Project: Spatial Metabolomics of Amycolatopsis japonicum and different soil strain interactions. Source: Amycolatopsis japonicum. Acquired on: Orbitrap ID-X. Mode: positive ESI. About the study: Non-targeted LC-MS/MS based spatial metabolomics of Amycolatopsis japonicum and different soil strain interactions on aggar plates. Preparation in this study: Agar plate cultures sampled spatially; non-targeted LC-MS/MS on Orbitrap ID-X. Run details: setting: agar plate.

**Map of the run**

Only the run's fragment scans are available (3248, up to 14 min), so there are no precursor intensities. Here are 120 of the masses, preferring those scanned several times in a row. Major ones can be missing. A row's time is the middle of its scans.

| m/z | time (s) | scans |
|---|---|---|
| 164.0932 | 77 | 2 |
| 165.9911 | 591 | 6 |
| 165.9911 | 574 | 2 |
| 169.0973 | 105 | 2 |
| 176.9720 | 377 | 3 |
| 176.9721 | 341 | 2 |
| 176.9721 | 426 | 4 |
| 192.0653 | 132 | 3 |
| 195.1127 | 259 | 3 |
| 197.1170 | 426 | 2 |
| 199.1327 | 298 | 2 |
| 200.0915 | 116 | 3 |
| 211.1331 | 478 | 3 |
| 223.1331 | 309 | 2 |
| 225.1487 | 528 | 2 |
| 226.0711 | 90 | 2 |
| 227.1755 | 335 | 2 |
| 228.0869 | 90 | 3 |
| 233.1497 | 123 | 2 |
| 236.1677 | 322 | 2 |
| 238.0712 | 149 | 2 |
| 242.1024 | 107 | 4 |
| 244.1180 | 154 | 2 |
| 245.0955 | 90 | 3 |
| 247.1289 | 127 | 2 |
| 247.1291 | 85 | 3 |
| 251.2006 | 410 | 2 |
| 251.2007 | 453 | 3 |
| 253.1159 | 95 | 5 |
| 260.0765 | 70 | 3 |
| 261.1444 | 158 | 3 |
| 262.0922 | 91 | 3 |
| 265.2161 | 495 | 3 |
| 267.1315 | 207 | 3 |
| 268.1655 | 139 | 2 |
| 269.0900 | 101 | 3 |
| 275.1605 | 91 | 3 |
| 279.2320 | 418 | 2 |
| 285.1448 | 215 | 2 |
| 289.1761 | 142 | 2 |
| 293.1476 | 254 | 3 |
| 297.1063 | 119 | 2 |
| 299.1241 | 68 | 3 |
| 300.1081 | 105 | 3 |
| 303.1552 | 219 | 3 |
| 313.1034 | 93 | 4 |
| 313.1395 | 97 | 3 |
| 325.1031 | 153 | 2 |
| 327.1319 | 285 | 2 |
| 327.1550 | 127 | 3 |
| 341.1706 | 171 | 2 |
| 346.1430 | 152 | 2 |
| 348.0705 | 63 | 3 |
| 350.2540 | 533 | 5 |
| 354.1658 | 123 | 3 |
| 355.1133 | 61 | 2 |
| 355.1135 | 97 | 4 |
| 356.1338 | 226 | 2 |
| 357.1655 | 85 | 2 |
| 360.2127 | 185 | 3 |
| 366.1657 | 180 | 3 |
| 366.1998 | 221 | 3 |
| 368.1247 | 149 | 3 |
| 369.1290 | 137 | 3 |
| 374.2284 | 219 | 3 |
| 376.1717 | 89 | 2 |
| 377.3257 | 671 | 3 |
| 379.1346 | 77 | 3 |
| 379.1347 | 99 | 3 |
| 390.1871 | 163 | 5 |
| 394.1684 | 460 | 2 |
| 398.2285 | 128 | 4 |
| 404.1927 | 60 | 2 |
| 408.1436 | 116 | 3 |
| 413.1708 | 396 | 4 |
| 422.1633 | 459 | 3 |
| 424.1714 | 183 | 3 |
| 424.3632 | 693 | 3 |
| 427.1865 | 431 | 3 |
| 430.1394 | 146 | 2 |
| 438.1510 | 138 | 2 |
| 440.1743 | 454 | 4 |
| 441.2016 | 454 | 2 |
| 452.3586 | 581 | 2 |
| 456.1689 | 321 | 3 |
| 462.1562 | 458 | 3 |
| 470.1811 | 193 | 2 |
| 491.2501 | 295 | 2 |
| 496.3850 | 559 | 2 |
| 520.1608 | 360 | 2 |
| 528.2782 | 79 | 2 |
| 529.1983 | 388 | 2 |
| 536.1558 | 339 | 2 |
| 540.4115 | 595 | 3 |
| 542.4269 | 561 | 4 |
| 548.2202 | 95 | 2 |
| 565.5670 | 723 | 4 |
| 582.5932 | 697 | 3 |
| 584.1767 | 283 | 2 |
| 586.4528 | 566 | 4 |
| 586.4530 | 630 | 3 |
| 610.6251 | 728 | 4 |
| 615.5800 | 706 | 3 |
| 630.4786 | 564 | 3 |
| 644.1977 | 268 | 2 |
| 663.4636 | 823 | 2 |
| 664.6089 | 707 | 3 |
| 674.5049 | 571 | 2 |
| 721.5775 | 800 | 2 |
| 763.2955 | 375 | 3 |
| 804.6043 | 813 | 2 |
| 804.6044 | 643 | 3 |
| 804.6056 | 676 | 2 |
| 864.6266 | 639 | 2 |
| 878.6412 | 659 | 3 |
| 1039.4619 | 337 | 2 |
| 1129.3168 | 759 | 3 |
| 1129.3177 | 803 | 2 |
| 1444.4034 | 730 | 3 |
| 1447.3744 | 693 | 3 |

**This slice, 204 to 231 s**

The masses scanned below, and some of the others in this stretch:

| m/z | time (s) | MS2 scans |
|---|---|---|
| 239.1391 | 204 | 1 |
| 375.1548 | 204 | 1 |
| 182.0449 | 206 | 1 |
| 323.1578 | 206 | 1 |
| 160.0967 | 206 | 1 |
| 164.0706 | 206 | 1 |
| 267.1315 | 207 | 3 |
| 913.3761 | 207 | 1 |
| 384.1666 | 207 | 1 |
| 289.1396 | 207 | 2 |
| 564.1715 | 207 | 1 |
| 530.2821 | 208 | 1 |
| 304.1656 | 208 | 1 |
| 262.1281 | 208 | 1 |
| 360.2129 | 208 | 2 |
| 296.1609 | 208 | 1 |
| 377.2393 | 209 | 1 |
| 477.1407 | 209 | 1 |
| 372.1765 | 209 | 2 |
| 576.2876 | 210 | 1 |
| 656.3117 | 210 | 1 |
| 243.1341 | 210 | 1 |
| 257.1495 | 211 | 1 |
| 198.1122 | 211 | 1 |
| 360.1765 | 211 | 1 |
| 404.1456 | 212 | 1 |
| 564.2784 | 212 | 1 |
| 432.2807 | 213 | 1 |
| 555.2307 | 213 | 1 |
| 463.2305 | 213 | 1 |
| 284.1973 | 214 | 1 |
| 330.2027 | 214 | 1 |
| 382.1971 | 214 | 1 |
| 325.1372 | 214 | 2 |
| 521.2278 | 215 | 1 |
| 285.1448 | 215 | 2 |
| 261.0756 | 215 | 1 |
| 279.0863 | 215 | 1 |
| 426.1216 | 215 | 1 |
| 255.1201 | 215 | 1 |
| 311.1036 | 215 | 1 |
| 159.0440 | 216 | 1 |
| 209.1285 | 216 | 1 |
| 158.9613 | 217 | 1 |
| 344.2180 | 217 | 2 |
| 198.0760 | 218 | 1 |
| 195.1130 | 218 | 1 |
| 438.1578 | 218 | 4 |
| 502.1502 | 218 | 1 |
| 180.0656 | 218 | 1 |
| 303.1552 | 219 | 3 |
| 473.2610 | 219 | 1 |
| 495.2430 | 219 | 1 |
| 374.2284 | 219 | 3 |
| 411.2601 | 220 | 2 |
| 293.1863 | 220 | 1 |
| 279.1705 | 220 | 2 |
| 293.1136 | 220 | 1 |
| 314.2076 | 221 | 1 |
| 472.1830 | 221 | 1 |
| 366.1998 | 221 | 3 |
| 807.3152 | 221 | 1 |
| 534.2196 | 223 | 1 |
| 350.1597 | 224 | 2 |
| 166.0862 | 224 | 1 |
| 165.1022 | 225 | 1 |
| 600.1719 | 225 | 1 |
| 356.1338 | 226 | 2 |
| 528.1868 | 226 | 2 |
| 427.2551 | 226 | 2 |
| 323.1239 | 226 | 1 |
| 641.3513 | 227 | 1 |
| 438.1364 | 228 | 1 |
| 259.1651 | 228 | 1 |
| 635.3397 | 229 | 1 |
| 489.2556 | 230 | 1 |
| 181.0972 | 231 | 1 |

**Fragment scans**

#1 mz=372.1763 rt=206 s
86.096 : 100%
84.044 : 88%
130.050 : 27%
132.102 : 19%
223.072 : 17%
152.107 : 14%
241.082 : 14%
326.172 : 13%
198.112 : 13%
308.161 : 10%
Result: Ion formula C16H26N3O7+; adduct and structure open. (p = 0.97). Class: Carboxylic acids and derivatives.
Peak assignments: m/z 84.044 C4H6NO+; m/z 86.096 C5H12N+; m/z 130.050 C5H8NO3+; m/z 132.102 C6H14NO2+; m/z 152.107 C9H14NO+; m/z 198.112 C10H16NO3+ (C6H10N2O4 lost); m/z 223.072 C10H11N2O4+ (C6H15NO3 lost); m/z 241.082 C10H13N2O5+ (C6H13NO2 lost)

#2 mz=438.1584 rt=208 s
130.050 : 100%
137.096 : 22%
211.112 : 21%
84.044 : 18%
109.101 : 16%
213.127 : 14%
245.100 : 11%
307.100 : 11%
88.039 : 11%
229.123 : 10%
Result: Ion C21H28NO7S+, likely [M+H]+ of C21H27NO7S; structure open. (p = 0.81). Class: Carboxylic acids and derivatives.
Peak assignments: m/z 84.044 C4H6NO+; m/z 88.039 C3H6NO2+; m/z 109.101 C8H13+; m/z 130.050 C5H8NO3+; m/z 137.096 C9H13O+; m/z 211.112 C15H15O+; m/z 213.127 C15H17O+; m/z 229.123 C15H17O2+; m/z 245.100 C15H17OS+ (C6H11NO6 lost); m/z 307.100 C16H19O4S+ (C5H9NO3 lost)

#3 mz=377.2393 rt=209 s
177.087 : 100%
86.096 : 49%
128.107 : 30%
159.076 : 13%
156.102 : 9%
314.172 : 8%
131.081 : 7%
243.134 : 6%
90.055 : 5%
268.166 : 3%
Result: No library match. Formula candidates: C16H33N4O6+, score 0.88. Top candidate: [M+H]+ of C16H32N4O6. If C16H33N4O6+: fragments: 314.172 C14H24N3O5+, 243.134 C11H19N2O4+, 177.087 C6H13N2O4+, 159.076 C6H11N2O3+, 156.102 C8H14NO2+, 131.081 C5H11N2O2+, 128.107 C7H14NO+, 90.055 C3H8NO2+, 86.096 C5H12N+.

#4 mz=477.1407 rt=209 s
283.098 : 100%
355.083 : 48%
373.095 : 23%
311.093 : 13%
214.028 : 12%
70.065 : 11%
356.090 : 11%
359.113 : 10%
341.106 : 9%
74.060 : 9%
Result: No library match. Formula candidates: C24H21N4O7+, score 0.14. By mass alone: 74.060 C3H8NO+, 70.065 C4H8N+.

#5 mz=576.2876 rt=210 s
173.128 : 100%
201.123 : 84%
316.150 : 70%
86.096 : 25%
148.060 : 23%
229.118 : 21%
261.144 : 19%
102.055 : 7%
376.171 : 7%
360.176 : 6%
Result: Ion C24H42N5O11+, likely [M+H]+ of C24H41N5O11; structure open. (p = 0.74).
Peak assignments: m/z 86.096 C5H12N+; m/z 102.055 C4H8NO2+; m/z 148.060 C5H10NO4+; m/z 173.128 C8H17N2O2+; m/z 201.123 C9H17N2O3+; m/z 229.118 C10H17N2O4+; m/z 261.144 C11H21N2O5+; m/z 316.150 C13H22N3O6+; m/z 360.176 C15H26N3O7+; m/z 376.171 C15H26N3O8+
Structure candidates for C24H41N5O11 [M+H]+, most likely first: CCC(C)C(NC(=O)C(N)CO)C(=O)NC(CC(=O)O)C(=O)NC(CC(C)C)C(=O)NC(CCC(=O)O)C(=O)O (in silico): 9%; CC(C)CC(NC(=O)C(NC(=O)C(NC(=O)C(N)CC(=O)O)C(C)O)C(C)C)C(=O)NC(CCC(=O)O)C(=O)O: 4%; CCC(C)C(NC(=O)C(N)CO)C(=O)NC(CC(=O)O)C(=O)NC(CCC(=O)O)C(=O)NC(CC(C)C)C(=O)O (in silico): 3%; something else: 84%

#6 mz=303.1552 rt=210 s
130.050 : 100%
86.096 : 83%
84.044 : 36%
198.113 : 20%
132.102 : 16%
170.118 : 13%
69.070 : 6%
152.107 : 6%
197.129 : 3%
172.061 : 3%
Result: Ion C13H23N2O6+, likely [M+H]+ of C13H22N2O6; structure open. (p = 1.00). Class: Carboxylic acids and derivatives.
Peak assignments: m/z 69.070 C5H9+; m/z 84.044 C4H6NO+; m/z 86.096 C5H12N+; m/z 130.050 C5H8NO3+ (C8H15NO3 lost); m/z 132.102 C6H14NO2+ (C7H9NO4 lost); m/z 152.107 C9H14NO+ (C4H9NO5 lost); m/z 170.118 C9H16NO2+ (C4H7NO4 lost); m/z 198.113 C10H16NO3+ (C3H7NO3 lost)
Structure candidates for C13H22N2O6 [M+H]+, most likely first: CC(=O)NC(CCC(=O)NC(CC(C)C)C(=O)O)C(=O)O (in silico): 19%; something else: 81%

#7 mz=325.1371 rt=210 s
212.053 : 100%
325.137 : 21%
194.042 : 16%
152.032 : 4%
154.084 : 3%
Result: Elutes with scan 6, and the two masses fit one molecule, C13H22N2O6, as [M+H]+ there and [M+Na]+ here. So this ion is probably C13H22N2NaO6+.
Peak assignments: m/z 194.042 C7H9NNaO4+ (C6H13NO2 lost); m/z 212.053 C7H11NNaO5+ (C6H11NO lost); m/z 325.137 precursor

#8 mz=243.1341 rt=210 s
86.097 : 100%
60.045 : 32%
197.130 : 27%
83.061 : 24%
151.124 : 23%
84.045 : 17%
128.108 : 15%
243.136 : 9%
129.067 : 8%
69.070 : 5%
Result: Ion C11H19N2O4+, likely [M+H]+ of C11H18N2O4; structure open. (p = 0.83). Class: Carboxylic acids and derivatives.
Peak assignments: m/z 60.045 C2H6NO+ (C9H13NO3 lost); m/z 69.070 C5H9+ (C6H10N2O4 lost); m/z 83.061 C4H7N2+ (C7H12O4 lost); m/z 84.045 C4H6NO+ (C7H13NO3 lost); m/z 86.097 C5H12N+ (C6H7NO4 lost); m/z 128.108 C7H14NO+ (C4H5NO3 lost); m/z 243.136 precursor

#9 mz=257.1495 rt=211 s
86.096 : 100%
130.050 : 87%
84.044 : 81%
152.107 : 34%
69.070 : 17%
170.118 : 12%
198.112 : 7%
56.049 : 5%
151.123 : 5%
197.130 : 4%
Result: Ion formula C12H21N2O4+; adduct and structure open. Another ion of the same compound would help confirm this. (p = 0.94).
Peak assignments: m/z 56.049 C3H6N+; m/z 69.070 C5H9+ (C7H12N2O4 lost); m/z 84.044 C4H6NO+ (C8H15NO3 lost); m/z 86.096 C5H12N+ (C7H9NO4 lost); m/z 130.050 C5H8NO3+ (C7H13NO lost); m/z 151.123 C9H15N2+ (C3H6O4 lost); m/z 152.107 C9H14NO+ (C3H7NO3 lost); m/z 170.118 C9H16NO2+ (C3H5NO2 lost); m/z 198.112 C10H16NO3+ (C2H5NO lost)

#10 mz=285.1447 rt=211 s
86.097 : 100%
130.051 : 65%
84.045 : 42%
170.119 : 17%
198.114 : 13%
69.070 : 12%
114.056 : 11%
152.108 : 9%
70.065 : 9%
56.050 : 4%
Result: Appears at about the same time as scan 6, and together they fit one molecule, C13H22N2O6, as [M+H]+ there and [M+H-H2O]+ here. That would make the ion C13H21N2O5+.
Peak assignments: m/z 56.050 C3H6N+; m/z 69.070 C5H9+; m/z 70.065 C4H8N+; m/z 84.045 C4H6NO+; m/z 86.097 C5H12N+ (C8H9NO5 lost); m/z 114.056 C5H8NO2+ (C8H13NO3 lost); m/z 130.051 C5H8NO3+ (C8H13NO2 lost)
Structure candidates for C13H22N2O6 [M+H-H2O]+, most likely first: CC(=O)NC(CCC(=O)NC(CC(C)C)C(=O)O)C(=O)O (in silico): 16%; something else: 84%

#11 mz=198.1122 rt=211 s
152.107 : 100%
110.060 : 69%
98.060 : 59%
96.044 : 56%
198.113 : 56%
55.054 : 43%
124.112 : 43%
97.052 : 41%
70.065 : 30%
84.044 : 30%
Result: Ion formula C10H16NO3+; adduct and structure open. (p = 0.97).
Peak assignments: m/z 55.054 C4H7+ (C6H9NO3 lost); m/z 70.065 C4H8N+ (C6H8O3 lost); m/z 84.044 C4H6NO+ (C6H10O2 lost); m/z 96.044 C5H6NO+ (C5H10O2 lost); m/z 98.060 C5H8NO+ (C5H8O2 lost); m/z 110.060 C6H8NO+ (C4H8O2 lost); m/z 124.112 C8H14N+ (C2H2O3 lost); m/z 152.107 C9H14NO+ (CH2O2 lost); m/z 198.113 precursor

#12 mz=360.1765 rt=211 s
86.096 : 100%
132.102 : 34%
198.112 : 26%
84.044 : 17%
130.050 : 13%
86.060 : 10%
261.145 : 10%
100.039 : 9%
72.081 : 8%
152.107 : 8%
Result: Ion C15H26N3O7+, likely [M+H]+ of C15H25N3O7; structure open. (p = 0.97). Class: Carboxylic acids and derivatives.
Peak assignments: m/z 72.081 C4H10N+; m/z 84.044 C4H6NO+; m/z 86.060 C4H8NO+; m/z 86.096 C5H12N+; m/z 100.039 C4H6NO2+; m/z 130.050 C5H8NO3+; m/z 132.102 C6H14NO2+; m/z 152.107 C9H14NO+; m/z 198.112 C10H16NO3+ (C5H10N2O4 lost); m/z 261.145 C11H21N2O5+ (C4H5NO2 lost)
Structure candidates for C15H25N3O7 [M+H]+, most likely first: CC(=O)NCC(=O)NC(CCC(=O)NC(CC(C)C)C(=O)O)C(=O)O (in silico): 12%; something else: 88%

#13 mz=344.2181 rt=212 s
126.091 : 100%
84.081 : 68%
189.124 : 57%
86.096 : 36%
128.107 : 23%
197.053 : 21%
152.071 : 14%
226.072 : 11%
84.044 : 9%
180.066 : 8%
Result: Ion C16H30N3O5+, likely [M+H]+ of C16H29N3O5; structure open. (p = 0.92). Class: Carboxylic acids and derivatives. Another ion of the same compound would help confirm this.
Peak assignments: m/z 84.044 C4H6NO+; m/z 84.081 C5H10N+; m/z 86.096 C5H12N+; m/z 126.091 C7H12NO+; m/z 128.107 C7H14NO+; m/z 152.071 C8H10NO2+ (C8H20N2O3 lost); m/z 180.066 C9H10NO3+; m/z 189.124 C8H17N2O3+ (C8H13NO2 lost)

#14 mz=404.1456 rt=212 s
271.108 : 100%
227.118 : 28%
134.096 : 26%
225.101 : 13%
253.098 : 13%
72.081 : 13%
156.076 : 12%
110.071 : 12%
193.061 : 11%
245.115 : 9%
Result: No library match. Formula candidates: C19H22N3O7+, score 0.78. Top candidate: [M+H]+ of C19H21N3O7. If C19H22N3O7+: assigned ions: 271.108 C15H15N2O3+, 253.098 C15H13N2O2+, 227.118 C14H15N2O+, 225.101 C14H13N2O+, 193.061 C9H9N2O3+, 156.076 C6H10N3O2+, 134.096 C9H12N+, 110.071 C5H8N3+, 72.081 C4H10N+.

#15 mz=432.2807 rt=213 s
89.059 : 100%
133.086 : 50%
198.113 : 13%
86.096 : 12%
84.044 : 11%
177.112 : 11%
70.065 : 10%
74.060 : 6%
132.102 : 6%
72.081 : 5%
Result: [M+NH4]+ of C18H38O10, probably Nonaethylene glycol, OCCOCCOCCOCCOCCOCCOCCOCCOCCO. (p = 0.80). Class: Organooxygen compounds.
Peak assignments: m/z 89.059 C4H9O2+; m/z 133.086 C6H13O3+; m/z 177.112 C8H17O4+; m/z 198.113 C10H16NO3+
Structure candidates for C18H38O10 [M+NH4]+, most likely first: Nonaethylene glycol, OCCOCCOCCOCCOCCOCCOCCOCCOCCO: 80%; something else: 20%

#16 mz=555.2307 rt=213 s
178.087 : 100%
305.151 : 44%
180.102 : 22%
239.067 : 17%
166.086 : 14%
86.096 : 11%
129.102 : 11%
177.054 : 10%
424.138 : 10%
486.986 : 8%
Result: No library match. No confident formula. By mass alone: 166.086 C9H12NO2+, 129.102 C6H13N2O+, 86.096 C5H12N+.

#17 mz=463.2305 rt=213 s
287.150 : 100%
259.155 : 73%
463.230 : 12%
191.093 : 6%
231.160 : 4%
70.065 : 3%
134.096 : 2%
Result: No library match. No confident formula.

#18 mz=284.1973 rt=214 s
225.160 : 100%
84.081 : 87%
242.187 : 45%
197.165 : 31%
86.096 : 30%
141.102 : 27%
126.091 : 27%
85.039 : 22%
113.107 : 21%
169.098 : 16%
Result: Ion C14H26N3O3+, likely [M+H]+ of C14H25N3O3; structure open. (p = 0.76).
Peak assignments: m/z 84.081 C5H10N+; m/z 85.039 C3H5N2O+ (C11H21NO2 lost); m/z 86.096 C5H12N+ (C9H14N2O3 lost); m/z 113.107 C6H13N2+ (C8H13NO3 lost); m/z 126.091 C7H12NO+ (C7H14N2O2 lost); m/z 141.102 C7H13N2O+ (C7H13NO2 lost); m/z 169.098 C8H13N2O2+ (C6H13NO lost); m/z 197.165 C11H21N2O+ (C3H5NO2 lost)
Structure candidates for C14H25N3O3 [M+H]+, most likely first: CC(=O)NCCCCC1NC(=O)C(CC(C)C)NC1=O (in silico): 15%; something else: 85%

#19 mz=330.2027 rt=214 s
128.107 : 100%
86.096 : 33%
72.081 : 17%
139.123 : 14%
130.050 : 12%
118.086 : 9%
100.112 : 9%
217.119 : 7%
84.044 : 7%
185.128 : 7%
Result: Ion C15H28N3O5+, likely [M+H]+ of C15H27N3O5; structure open. (p = 0.82). Class: Carboxylic acids and derivatives.
Peak assignments: m/z 72.081 C4H10N+; m/z 84.044 C4H6NO+; m/z 86.096 C5H12N+; m/z 100.112 C6H14N+; m/z 118.086 C5H12NO2+; m/z 128.107 C7H14NO+; m/z 130.050 C5H8NO3+; m/z 139.123 C8H15N2+ (C7H13NO5 lost); m/z 185.128 C9H17N2O2+ (C6H11NO3 lost); m/z 217.119 C9H17N2O4+ (C6H11NO lost)

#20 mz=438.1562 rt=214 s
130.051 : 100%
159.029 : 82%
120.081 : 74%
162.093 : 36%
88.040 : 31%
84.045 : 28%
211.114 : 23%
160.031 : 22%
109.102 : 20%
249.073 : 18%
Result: Ion formula probably C21H28NO7S+. A better scan would help confirm this. (p = 0.52).
Peak assignments: m/z 84.045 C4H6NO+; m/z 88.040 C3H6NO2+; m/z 109.102 C8H13+; m/z 120.081 C8H10N+; m/z 130.051 C5H8NO3+; m/z 159.029 C6H7O5+

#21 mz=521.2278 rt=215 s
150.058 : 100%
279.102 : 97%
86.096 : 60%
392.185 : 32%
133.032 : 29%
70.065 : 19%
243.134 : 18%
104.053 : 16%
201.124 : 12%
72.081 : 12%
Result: Ion C21H37N4O9S+, likely [M+H]+ of C21H36N4O9S; structure open. (p = 0.98). Class: Carboxylic acids and derivatives.
Peak assignments: m/z 70.065 C4H8N+; m/z 72.081 C4H10N+; m/z 86.096 C5H12N+; m/z 104.053 C4H10NS+; m/z 133.032 C5H9O2S+; m/z 150.058 C5H12NO2S+; m/z 201.124 C9H17N2O3+; m/z 243.134 C11H19N2O4+; m/z 392.185 C16H30N3O6S+ (C5H7NO3 lost)

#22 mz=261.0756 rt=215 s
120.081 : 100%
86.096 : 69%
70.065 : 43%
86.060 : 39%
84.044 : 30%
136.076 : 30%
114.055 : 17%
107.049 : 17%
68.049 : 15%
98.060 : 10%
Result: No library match. No confident formula. By mass alone: 114.055 C5H8NO2+, 107.049 C7H7O+, 98.060 C5H8NO+, 86.096 C5H12N+, 86.060 C4H8NO+, 84.044 C4H6NO+, 70.065 C4H8N+, 68.049 C4H6N+. Often a marker: 86.096 (leucine or isoleucine immonium), 84.044 (glutamate or glutamine fragment), 70.065 (proline immonium); isomers are possible.

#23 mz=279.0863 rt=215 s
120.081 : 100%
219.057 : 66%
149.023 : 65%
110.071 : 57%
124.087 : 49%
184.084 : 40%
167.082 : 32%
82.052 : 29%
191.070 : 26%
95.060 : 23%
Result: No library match. No confident formula. By mass alone: 167.082 C8H11N2O2+, 124.087 C6H10N3+, 120.081 C8H10N+, 110.071 C5H8N3+, 95.060 C5H7N2+. Often a marker: 120.081 (phenylalanine immonium), 110.071 (histidine immonium); isomers are possible.

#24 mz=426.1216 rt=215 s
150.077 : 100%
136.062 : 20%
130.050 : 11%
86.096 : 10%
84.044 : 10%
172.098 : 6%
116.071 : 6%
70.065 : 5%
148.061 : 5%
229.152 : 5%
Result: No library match. No confident formula. By mass alone: 150.077 C6H8N5+, 136.062 C5H6N5+, 130.050 C5H8NO3+, 116.071 C5H10NO2+, 86.096 C5H12N+, 84.044 C4H6NO+, 70.065 C4H8N+. Often a marker: 136.062 (protonated adenine); isomers are possible.

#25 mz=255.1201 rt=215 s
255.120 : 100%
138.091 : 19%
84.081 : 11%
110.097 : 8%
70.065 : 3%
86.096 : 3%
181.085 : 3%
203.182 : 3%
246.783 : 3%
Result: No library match. No confident formula. By mass alone: 138.091 C8H12NO+, 110.097 C7H12N+, 86.096 C5H12N+, 84.081 C5H10N+, 70.065 C4H8N+. Often a marker: 86.096 (leucine or isoleucine immonium), 84.081 (lysine or pipecolate immonium), 70.065 (proline immonium); isomers are possible.

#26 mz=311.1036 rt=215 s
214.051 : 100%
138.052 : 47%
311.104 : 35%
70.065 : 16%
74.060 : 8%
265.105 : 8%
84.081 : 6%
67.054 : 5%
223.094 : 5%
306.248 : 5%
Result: Ion C12H20N2NaO4S+, likely [M+Na]+ of C12H20N2O4S; structure open. (p = 0.95). Class: Carboxylic acids and derivatives.
Peak assignments: m/z 67.054 C5H7+; m/z 70.065 C4H8N+; m/z 74.060 C3H8NO+; m/z 84.081 C5H10N+; m/z 138.052 C5H9NNaO2+ (C7H11NO2S lost); m/z 214.051 C7H13NNaO3S+ (C5H7NO lost); m/z 223.094 C10H16NaO4+ (C2H4N2S lost); m/z 311.104 precursor
Structure candidates for C12H20N2O4S [M+Na]+, most likely first: CSCCC(NC(C)=O)C(=O)N1CCCC1C(=O)O (in silico): 17%; something else: 83%

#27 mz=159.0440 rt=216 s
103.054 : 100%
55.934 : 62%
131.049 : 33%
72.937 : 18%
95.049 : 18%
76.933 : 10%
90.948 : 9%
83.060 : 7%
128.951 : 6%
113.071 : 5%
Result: Ion C10H7O2+, likely [M+H]+ of C10H6O2; structure open. (p = 0.75).
Peak assignments: m/z 103.054 C8H7+ (C2O2 lost); m/z 131.049 C9H7O+ (CO lost)
Structure candidates for C10H6O2 [M+H]+, most likely first: 1,2-Naphthoquinone, O=C1C=Cc2ccccc2C1=O: 21%; 1,4-Naphthoquinone, O=C1C=CC(=O)c2ccccc21: 18%; azulene-1,8-dione, O=C1C=Cc2ccccc(=O)c21: 8%; azulene-1,7-dione, O=C1C=Cc2cccc(=O)cc21: 6%; azulene-1,5-dione, O=C1C=Cc2cc(=O)cccc21: 5%; something else: 42%

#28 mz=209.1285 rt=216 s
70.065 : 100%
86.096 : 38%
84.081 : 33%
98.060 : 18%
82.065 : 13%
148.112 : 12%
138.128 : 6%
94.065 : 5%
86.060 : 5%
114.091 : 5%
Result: Ion formula C11H17N2O2+; adduct and structure open. (p = 0.99). Class: Carboxylic acids and derivatives.
Peak assignments: m/z 70.065 C4H8N+ (C7H9NO2 lost); m/z 82.065 C5H8N+ (C6H9NO2 lost); m/z 84.081 C5H10N+ (C6H7NO2 lost); m/z 86.060 C4H8NO+ (C7H9NO lost); m/z 86.096 C5H12N+ (C6H5NO2 lost); m/z 94.065 C6H8N+ (C5H9NO2 lost); m/z 98.060 C5H8NO+ (C6H9NO lost); m/z 114.091 C6H12NO+ (C5H5NO lost); m/z 138.128 C9H16N+ (C2HNO2 lost); m/z 148.112 C10H14N+ (CH3NO2 lost)

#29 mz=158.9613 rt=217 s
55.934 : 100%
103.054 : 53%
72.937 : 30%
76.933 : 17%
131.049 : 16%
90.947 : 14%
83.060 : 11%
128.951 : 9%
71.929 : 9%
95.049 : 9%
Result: Likely inorganic or metal-containing ion. (p = 0.80)

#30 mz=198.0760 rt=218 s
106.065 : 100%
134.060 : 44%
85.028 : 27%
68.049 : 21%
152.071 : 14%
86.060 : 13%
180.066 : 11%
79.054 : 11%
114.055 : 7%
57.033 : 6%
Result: Ion C9H12NO4+, likely [M+H]+ of C9H11NO4; structure open. (p = 0.91).
Peak assignments: m/z 57.033 C3H5O+ (C6H7NO3 lost); m/z 68.049 C4H6N+ (C5H6O4 lost); m/z 79.054 C6H7+ (C3H5NO4 lost); m/z 85.028 C4H5O2+ (C5H7NO2 lost); m/z 86.060 C4H8NO+ (C5H4O3 lost); m/z 106.065 C7H8N+ (C2H4O4 lost); m/z 114.055 C5H8NO2+ (C4H4O2 lost); m/z 134.060 C8H8NO+ (CH2O2 + H2O lost); m/z 152.071 C8H10NO2+ (CH2O2 lost); m/z 180.066 C9H10NO3+ (H2O lost)
Structure candidates for C9H11NO4 [M+H]+, most likely first: 2-pyrrol-1-ylpentanedioic acid, O=C(O)CCC(C(=O)O)n1cccc1: 18%; something else: 82%

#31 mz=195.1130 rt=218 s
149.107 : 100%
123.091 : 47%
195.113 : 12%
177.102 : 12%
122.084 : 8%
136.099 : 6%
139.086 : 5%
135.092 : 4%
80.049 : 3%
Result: Ion C10H15N2O2+, likely [M+H]+ of C10H14N2O2; structure open. (p = 0.95). Class: Diazines.
Peak assignments: m/z 123.091 C7H11N2+ (C3H4O2 lost); m/z 135.092 C8H11N2+ (C2H4O2 lost); m/z 139.086 C7H11N2O+ (C3H4O lost); m/z 149.107 C9H13N2+ (CH2O2 lost); m/z 177.102 C10H13N2O+ (H2O lost); m/z 195.113 precursor
Structure candidates for C10H14N2O2 [M+H]+, most likely first: 4-(5,6-dimethylpyrazin-2-yl)butanoic acid, Cc1ncc(CCCC(=O)O)nc1C: 10%; Cc1cnc(C)c(CCCC(=O)O)n1 (in silico): 7%; Cc1cnc(CCCC(=O)O)c(C)n1 (in silico): 4%; something else: 79%

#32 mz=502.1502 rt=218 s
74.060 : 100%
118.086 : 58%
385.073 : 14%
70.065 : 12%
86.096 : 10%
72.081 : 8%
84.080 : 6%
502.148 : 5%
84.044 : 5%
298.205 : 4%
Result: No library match. Formula candidates: C28H24NO8+, score 0.82. If C28H24NO8+: fragment formulas: 118.086 C5H12NO2+, 86.096 C5H12N+, 84.080 C5H10N+, 84.044 C4H6NO+, 74.060 C3H8NO+, 72.081 C4H10N+, 70.065 C4H8N+.

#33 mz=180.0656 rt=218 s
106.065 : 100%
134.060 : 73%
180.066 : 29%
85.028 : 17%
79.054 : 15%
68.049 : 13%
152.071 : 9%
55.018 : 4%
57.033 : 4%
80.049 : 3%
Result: Elutes with scan 30, and together they fit one molecule, C9H11NO4, as [M+H]+ there and [M+H-H2O]+ here. That would make the ion C9H10NO3+.
Peak assignments: m/z 55.018 C3H3O+ (C6H7NO2 lost); m/z 57.033 C3H5O+ (C6H5NO2 lost); m/z 68.049 C4H6N+ (C5H4O3 lost); m/z 79.054 C6H7+ (C3H3NO3 lost); m/z 85.028 C4H5O2+ (C5H5NO lost); m/z 106.065 C7H8N+ (C2H2O3 lost); m/z 134.060 C8H8NO+ (CH2O2 lost); m/z 152.071 C8H10NO2+ (CO lost); m/z 180.066 precursor
Structure candidates, most likely first: 2-pyrrol-1-ylpentanedioic acid, O=C(O)CCC(C(=O)O)n1cccc1 as [M+H-H2O]+: 21%; 8-oxo-6,7-dihydro-5H-indolizine-5-carboxylic acid, O=C1CCC(C(=O)O)n2cccc21 as [M+H]+: 3%; something else: 76%

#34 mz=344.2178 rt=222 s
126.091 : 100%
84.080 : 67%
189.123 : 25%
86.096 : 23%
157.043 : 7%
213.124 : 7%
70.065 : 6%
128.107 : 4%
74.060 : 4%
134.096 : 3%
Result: Ion C16H30N3O5+, likely [M+H]+ of C16H29N3O5; structure open. Another ion of the same compound would help confirm this. (p = 0.84).
Peak assignments: m/z 70.065 C4H8N+; m/z 84.080 C5H10N+; m/z 86.096 C5H12N+; m/z 126.091 C7H12NO+; m/z 128.107 C7H14NO+; m/z 189.123 C8H17N2O3+ (C8H13NO2 lost); m/z 213.124 C10H17N2O3+ (C6H13NO2 lost)

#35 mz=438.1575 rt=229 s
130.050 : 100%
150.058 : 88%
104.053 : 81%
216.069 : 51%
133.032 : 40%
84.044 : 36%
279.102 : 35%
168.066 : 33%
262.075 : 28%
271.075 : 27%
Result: Ion C21H28NO7S+, likely [M+H]+ of C21H27NO7S; structure open. (p = 0.73). Class: Carboxylic acids and derivatives. A better scan would help confirm this.
Peak assignments: m/z 84.044 C4H6NO+; m/z 104.053 C4H10NS+; m/z 130.050 C5H8NO3+; m/z 133.032 C5H9O2S+; m/z 150.058 C5H12NO2S+; m/z 168.066 C8H10NO3+; m/z 216.069 C9H14NO3S+; m/z 262.075 C10H16NO5S+ (C11H12O2 lost); m/z 271.075 C19H11O2+; m/z 279.102 C18H15O3+

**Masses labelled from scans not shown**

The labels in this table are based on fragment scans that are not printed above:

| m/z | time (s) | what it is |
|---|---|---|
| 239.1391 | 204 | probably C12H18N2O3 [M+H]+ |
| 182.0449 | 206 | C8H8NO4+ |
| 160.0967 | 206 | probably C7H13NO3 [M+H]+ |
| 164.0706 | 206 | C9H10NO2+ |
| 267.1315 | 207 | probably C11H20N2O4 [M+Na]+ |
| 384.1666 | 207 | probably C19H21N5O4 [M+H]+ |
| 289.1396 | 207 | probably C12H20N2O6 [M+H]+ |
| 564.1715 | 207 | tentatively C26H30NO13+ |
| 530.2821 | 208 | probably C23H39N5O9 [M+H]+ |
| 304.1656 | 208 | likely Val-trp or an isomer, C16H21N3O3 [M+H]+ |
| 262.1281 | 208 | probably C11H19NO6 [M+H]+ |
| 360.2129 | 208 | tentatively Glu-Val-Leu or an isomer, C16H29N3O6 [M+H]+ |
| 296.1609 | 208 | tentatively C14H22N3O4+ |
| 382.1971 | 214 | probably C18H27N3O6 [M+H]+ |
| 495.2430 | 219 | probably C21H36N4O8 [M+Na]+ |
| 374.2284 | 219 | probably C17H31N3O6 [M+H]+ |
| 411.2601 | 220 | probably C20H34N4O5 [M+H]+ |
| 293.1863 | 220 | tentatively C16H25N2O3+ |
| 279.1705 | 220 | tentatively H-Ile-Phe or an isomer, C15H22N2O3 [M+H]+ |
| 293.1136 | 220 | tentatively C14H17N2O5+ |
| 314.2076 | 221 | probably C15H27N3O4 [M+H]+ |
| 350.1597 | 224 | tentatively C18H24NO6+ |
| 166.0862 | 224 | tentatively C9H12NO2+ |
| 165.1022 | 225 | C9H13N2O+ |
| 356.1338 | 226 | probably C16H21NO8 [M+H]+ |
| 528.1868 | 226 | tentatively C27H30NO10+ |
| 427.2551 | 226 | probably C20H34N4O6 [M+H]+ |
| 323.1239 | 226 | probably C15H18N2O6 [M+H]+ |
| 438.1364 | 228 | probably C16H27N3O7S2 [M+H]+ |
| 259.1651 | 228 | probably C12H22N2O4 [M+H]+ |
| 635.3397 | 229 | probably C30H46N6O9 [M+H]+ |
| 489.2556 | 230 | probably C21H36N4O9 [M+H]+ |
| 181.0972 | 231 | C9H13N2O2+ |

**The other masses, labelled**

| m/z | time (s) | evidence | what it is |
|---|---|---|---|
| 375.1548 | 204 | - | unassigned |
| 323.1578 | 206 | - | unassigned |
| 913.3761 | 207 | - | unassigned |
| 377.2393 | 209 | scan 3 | unassigned |
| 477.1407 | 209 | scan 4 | unassigned |
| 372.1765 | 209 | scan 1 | C16H26N3O7+ |
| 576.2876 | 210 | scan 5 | probably C24H41N5O11 [M+H]+ |
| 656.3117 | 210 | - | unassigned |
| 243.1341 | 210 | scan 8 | probably C11H18N2O4 [M+H]+ |
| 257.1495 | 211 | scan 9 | probably C12H21N2O4+ |
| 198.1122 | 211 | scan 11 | C10H16NO3+ |
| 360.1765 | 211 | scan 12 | probably C15H25N3O7 [M+H]+ |
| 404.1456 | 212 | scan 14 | unassigned |
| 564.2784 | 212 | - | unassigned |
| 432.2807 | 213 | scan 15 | likely Nonaethylene glycol, C18H38O10 [M+NH4]+, usually a lab contaminant |
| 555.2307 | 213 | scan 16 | unassigned |
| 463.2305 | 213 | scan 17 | unassigned |
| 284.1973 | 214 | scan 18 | probably C14H25N3O3 [M+H]+ |
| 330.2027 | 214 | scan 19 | probably C15H27N3O5 [M+H]+ |
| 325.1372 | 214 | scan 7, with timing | probably [M+Na]+ of the molecule that gives 303.1552 (C13H22N2O6) |
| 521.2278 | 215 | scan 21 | probably C21H36N4O9S [M+H]+ |
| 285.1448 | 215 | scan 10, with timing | probably [M+H-H2O]+ of the molecule that gives 303.1552 (C13H22N2O6) |
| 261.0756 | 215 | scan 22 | unassigned |
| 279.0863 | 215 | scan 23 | unassigned |
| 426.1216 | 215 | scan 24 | unassigned |
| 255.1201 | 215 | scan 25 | unassigned |
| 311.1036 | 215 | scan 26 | probably C12H20N2O4S [M+Na]+ |
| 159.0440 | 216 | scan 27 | probably C10H6O2 [M+H]+ |
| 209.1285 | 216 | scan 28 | C11H17N2O2+ |
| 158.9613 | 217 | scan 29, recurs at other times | probably an inorganic or metal-containing ion (perhaps background, or a peak's tail) |
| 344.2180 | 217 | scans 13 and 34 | probably C16H29N3O5 [M+H]+ |
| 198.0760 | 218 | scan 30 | probably C9H11NO4 [M+H]+ |
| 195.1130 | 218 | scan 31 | probably C10H14N2O2 [M+H]+ |
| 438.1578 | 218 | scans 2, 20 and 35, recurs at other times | probably C21H27NO7S [M+H]+ (perhaps background, or a peak's tail) |
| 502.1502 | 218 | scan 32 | unassigned |
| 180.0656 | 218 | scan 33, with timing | probably [M+H-H2O]+ of the molecule that gives 198.0760 (C9H11NO4) |
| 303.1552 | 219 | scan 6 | probably C13H22N2O6 [M+H]+ |
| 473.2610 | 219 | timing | probably [M+H]+ of the molecule that gives 495.2430 (C21H36N4O8) |
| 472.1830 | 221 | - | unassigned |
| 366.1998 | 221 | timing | probably [M+Na]+ of the molecule that gives 344.2180 (C16H29N3O5) |
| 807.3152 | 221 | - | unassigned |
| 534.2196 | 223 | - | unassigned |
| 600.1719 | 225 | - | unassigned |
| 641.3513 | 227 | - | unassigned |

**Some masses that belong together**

- At 217 s, 2 masses probably come from one molecule, C16H29N3O5: 344.2180 [M+H]+ and 366.1998 [M+Na]+.
- At 218 s, 2 masses probably come from one molecule, C9H11NO4: 198.0760 [M+H]+ and 180.0656 [M+H-H2O]+.
- At 219 s, 3 masses probably come from one molecule, C13H22N2O6: 303.1552 [M+H]+, 325.1372 [M+Na]+ and 285.1448 [M+H-H2O]+.
- At 219 s, 2 masses probably come from one molecule, C21H36N4O8: 495.2430 [M+Na]+ and 473.2610 [M+H]+.